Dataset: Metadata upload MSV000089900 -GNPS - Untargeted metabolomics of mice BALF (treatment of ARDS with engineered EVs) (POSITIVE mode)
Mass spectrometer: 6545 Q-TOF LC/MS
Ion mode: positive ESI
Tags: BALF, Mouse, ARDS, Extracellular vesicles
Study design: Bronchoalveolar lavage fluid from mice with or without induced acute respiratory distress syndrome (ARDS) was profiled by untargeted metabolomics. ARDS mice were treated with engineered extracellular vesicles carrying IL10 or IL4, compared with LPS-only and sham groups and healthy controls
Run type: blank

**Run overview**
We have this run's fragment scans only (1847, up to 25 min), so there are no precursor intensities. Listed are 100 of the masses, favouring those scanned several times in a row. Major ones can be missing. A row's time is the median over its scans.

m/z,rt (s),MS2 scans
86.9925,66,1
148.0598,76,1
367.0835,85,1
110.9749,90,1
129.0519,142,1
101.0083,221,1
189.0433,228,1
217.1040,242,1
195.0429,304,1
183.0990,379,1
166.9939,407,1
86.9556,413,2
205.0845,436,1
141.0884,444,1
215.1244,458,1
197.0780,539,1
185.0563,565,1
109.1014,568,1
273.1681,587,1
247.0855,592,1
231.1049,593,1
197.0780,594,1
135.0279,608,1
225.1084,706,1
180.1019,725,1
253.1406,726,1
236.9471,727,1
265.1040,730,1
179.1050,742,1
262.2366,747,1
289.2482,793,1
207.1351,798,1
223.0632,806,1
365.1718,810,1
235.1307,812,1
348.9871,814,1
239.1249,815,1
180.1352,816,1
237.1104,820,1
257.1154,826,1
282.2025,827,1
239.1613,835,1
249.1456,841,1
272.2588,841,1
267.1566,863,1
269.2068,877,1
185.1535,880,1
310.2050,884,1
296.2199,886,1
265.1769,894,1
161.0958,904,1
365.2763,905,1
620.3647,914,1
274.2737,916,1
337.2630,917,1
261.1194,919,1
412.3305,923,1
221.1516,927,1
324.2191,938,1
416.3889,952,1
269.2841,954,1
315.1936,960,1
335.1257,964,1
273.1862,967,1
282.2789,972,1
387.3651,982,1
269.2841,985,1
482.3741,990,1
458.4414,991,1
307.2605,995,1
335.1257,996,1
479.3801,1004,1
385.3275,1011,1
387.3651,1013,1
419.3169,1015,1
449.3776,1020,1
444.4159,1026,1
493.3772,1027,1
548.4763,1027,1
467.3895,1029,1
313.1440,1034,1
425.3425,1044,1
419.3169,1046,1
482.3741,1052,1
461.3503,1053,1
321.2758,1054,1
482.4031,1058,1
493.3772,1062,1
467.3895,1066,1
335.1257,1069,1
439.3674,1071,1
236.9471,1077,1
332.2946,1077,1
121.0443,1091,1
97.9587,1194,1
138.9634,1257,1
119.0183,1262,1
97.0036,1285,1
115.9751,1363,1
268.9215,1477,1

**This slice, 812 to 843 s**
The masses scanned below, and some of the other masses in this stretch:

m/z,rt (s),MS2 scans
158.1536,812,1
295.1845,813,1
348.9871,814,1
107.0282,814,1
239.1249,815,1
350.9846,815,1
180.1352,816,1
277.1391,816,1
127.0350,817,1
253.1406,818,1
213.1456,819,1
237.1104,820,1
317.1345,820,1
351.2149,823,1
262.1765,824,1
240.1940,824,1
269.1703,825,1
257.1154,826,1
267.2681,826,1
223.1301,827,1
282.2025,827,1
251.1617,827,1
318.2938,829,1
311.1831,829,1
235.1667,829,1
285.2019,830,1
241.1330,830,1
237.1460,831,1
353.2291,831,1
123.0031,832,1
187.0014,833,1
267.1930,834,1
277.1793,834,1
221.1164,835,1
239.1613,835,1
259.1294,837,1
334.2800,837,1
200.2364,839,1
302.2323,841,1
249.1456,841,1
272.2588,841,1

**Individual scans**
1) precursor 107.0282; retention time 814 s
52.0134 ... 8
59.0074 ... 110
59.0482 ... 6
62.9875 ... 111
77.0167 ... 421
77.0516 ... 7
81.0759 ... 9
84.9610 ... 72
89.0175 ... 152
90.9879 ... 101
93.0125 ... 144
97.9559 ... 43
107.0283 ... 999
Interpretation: Mass differences fit H2O to 89.0175, CH2O to 77.0167. No formula scored well. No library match.

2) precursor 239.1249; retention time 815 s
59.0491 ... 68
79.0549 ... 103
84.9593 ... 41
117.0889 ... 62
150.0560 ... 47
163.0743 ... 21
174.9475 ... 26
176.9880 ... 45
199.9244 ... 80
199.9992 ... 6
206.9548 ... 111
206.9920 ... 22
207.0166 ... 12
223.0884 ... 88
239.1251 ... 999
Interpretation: No formula scored well. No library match.

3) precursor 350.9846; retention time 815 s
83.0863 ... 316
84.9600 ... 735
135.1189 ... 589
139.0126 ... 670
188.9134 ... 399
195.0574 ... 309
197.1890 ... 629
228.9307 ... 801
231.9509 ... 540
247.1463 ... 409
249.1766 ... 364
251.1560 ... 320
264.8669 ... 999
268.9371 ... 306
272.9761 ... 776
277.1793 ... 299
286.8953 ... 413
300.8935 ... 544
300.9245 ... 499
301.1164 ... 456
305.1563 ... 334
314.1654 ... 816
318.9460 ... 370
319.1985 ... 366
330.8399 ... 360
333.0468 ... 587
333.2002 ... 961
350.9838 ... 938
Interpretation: No formula scored well. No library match.

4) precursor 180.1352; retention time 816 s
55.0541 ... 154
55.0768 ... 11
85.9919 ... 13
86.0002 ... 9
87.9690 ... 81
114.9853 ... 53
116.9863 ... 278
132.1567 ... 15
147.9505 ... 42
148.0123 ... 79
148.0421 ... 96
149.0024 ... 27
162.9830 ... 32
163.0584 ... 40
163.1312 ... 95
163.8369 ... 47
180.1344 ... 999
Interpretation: Composition C9H19NNaO+; not identified further. Another ion of the same compound would help confirm this.

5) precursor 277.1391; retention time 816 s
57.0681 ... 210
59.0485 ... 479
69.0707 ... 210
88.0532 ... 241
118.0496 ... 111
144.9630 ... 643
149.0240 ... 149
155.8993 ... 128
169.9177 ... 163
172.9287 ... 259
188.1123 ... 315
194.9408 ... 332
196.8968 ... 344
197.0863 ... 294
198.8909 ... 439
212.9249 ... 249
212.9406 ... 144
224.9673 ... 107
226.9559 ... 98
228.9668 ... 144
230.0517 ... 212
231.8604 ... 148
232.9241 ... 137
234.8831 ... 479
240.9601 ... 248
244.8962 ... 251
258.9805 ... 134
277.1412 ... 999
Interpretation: No formula scored well. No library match.

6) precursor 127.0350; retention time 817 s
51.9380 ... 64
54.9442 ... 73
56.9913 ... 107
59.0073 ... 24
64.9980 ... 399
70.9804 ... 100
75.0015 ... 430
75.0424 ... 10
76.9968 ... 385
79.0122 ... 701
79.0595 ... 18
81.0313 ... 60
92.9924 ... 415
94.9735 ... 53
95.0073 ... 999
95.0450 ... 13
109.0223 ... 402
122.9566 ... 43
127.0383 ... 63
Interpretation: Probably not a sample metabolite as such: magnesium adduct ion, MgC3H7N2O2+. Estimated probability 0.71.

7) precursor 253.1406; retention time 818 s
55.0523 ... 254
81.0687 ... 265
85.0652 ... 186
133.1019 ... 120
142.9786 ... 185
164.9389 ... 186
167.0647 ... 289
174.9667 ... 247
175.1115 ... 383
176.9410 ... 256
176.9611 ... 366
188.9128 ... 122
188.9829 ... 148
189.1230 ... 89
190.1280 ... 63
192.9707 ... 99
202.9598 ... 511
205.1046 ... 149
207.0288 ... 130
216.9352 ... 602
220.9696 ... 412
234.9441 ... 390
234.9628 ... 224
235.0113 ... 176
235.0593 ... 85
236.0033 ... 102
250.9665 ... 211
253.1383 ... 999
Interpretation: Mass differences fit CH2O2 + H2O to 189.1230. No formula scored well. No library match.

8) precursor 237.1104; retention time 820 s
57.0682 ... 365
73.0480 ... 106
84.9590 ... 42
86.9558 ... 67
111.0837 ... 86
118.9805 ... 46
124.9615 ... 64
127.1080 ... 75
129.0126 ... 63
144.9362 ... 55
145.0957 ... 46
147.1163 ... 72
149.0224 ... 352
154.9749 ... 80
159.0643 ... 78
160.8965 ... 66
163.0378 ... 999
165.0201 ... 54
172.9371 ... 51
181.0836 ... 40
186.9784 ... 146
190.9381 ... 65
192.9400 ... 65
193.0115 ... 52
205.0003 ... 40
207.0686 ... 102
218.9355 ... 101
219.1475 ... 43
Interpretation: Ranked ion formulas (unconfirmed): C13H17O4+ 0.12. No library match.

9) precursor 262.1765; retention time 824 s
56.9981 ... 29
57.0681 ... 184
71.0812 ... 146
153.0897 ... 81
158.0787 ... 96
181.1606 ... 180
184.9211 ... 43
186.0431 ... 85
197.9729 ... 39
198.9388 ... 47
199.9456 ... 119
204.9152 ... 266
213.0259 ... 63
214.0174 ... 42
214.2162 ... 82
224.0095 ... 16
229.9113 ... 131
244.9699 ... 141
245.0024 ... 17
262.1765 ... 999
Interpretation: No formula scored well. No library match.

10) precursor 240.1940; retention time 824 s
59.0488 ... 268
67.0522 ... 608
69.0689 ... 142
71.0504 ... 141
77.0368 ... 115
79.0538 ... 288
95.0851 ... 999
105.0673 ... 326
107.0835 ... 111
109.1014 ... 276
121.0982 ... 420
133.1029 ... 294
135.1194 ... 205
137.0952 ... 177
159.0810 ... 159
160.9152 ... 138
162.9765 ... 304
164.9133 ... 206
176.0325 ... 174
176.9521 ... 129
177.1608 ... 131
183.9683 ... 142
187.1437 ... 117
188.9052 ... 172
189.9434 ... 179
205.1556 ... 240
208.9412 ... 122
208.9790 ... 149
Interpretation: Ion formula probably C14H26NO2+. Some main peaks are unassigned, so the spectrum may be mixed.

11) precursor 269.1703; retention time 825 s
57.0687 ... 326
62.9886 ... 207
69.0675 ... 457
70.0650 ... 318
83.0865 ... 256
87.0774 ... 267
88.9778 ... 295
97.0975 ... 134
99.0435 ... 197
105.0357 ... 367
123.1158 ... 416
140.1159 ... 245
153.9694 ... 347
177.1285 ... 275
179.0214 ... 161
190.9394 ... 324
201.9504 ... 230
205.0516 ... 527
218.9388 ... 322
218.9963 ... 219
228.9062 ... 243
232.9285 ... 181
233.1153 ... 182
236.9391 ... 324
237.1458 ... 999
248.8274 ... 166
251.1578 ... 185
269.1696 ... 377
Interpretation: Mass differences fit H2O to 251.1578. No formula scored well. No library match.

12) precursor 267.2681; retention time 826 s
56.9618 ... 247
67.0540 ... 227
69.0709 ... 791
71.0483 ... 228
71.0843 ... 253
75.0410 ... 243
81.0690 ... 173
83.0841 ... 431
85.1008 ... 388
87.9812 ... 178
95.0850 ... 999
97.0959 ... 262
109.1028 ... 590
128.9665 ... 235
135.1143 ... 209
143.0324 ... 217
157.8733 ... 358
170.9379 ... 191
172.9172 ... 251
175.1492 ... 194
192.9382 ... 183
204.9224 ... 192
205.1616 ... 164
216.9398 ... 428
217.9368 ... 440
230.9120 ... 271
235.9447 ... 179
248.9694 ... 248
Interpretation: Composition C18H35O+; not identified further. Some main peaks are unassigned, so the spectrum may be mixed.

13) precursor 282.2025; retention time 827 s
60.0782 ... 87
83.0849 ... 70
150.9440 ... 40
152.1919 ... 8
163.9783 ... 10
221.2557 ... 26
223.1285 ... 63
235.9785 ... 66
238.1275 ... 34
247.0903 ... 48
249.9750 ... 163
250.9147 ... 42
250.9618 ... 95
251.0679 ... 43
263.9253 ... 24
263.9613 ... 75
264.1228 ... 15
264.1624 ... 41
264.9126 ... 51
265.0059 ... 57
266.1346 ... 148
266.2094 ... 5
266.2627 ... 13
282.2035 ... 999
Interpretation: Mass differences fit C3H9N to 223.1285. No formula scored well. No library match.

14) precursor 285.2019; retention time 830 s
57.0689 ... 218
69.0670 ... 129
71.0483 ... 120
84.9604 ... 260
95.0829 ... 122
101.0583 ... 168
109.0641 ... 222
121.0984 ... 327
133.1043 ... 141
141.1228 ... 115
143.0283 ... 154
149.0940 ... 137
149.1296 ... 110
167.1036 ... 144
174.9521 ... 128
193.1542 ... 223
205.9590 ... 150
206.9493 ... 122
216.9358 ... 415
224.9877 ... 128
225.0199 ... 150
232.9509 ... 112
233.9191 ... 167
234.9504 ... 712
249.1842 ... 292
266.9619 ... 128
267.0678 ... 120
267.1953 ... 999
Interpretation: No formula scored well. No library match.

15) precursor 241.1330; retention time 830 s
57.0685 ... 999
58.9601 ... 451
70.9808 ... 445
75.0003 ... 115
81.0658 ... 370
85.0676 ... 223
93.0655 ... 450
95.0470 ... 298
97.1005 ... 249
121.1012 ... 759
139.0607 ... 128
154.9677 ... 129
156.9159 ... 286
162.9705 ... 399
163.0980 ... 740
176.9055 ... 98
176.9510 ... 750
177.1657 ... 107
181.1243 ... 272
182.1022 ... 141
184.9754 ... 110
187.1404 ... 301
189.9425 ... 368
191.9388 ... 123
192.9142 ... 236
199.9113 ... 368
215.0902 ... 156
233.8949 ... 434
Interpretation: No formula scored well. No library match.

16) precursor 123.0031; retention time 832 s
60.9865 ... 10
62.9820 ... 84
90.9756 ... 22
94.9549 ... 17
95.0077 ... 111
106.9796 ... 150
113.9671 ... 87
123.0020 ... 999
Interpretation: Likely inorganic or metal-containing ion. A better scan would help confirm this. Estimated probability 0.68.

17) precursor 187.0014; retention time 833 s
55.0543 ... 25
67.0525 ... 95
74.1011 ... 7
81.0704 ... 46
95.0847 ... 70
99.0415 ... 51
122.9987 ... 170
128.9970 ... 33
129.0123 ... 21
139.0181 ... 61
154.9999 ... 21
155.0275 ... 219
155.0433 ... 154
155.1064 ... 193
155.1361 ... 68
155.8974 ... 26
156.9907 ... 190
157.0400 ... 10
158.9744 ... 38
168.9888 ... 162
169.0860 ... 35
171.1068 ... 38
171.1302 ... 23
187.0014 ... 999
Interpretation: Mass differences fit CH2O to 156.9907. No formula scored well. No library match.

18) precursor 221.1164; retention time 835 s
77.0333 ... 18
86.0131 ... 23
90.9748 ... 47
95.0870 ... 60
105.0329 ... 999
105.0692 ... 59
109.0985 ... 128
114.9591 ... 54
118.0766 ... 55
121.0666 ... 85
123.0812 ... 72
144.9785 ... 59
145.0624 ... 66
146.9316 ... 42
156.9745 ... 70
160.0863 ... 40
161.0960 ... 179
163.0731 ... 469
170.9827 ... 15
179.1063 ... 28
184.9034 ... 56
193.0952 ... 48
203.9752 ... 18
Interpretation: Ion formula probably C13H17O3+. A better scan would help confirm this. Estimated probability 0.82.
Peaks: 161.0960 C11H13O+ loss of C2H4O2; 123.0812 C8H11O+ loss of C5H6O2; 121.0666 C8H9O+; 105.0692 C8H9+; 105.0329 C7H5O+; 95.0870 C7H11+

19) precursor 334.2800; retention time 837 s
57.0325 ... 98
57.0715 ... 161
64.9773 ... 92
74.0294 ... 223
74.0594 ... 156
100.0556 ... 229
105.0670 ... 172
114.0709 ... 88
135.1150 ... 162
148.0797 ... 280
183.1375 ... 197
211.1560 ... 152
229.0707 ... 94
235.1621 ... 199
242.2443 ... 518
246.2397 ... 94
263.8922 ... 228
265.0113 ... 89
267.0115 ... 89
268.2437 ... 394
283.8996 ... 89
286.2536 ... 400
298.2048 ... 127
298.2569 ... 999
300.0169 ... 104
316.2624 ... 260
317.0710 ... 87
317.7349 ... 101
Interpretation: Mass differences fit 2 H2O to 298.2569. No formula scored well. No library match.

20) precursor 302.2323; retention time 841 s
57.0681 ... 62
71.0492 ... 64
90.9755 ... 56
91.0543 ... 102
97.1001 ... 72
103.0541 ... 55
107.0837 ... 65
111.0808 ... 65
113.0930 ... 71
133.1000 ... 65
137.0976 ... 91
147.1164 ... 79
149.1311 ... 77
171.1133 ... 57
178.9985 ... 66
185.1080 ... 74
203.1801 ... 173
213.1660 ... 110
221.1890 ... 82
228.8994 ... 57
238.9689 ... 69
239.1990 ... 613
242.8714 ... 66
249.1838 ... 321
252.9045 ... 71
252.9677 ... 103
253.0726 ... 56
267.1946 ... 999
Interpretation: Ion formula probably C16H32NO4+. Estimated probability 0.82.
Peaks: 267.1946 C16H27O3+ loss of H2O + NH3; 249.1838 C16H25O2+ loss of 2 H2O + NH3; 239.1990 C15H27O2+ loss of CH5NO2; 221.1890 C15H25O+; 213.1660 C16H21+; 203.1801 C15H23+; 149.1311 C11H17+; 147.1164 C11H15+; 137.0976 C9H13O+; 133.1000 C10H13+; 111.0808 C7H11O+; 107.0837 C8H11+; 103.0541 C8H7+; 97.1001 C7H13+; 91.0543 C7H7+; 71.0492 C4H7O+; 57.0681 C4H9+

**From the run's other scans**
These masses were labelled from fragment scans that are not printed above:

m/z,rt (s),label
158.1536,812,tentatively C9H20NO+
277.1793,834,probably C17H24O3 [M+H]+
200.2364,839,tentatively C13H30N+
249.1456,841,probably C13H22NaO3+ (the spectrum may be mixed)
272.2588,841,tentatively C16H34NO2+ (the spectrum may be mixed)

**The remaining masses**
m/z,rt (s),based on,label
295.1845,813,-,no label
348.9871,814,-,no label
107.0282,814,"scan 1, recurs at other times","no label (perhaps background, or a peak's tail)"
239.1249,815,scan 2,no label
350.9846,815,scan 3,no label
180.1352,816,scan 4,probably C9H19NNaO+
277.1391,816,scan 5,no label
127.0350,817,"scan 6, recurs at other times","probably a magnesium adduct ion (perhaps background, or a peak's tail)"
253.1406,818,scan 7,no label
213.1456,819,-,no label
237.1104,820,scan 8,no label
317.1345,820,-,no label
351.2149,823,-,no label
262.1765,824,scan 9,no label
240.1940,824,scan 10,tentatively C14H26NO2+ (the spectrum may be mixed)
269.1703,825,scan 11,no label
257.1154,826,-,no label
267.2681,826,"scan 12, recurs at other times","probably C18H35O+ (the spectrum may be mixed) (perhaps background, or a peak's tail)"
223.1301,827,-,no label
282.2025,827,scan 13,no label
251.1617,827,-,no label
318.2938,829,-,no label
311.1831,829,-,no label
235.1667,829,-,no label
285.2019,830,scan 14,no label
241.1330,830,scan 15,no label
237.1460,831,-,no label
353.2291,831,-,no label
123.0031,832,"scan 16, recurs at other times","probably an inorganic or metal-containing ion (perhaps background, or a peak's tail)"
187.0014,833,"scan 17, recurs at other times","no label (perhaps background, or a peak's tail)"
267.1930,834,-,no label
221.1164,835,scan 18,tentatively C13H17O3+
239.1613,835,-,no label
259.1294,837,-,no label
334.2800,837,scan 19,no label
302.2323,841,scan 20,tentatively C16H32NO4+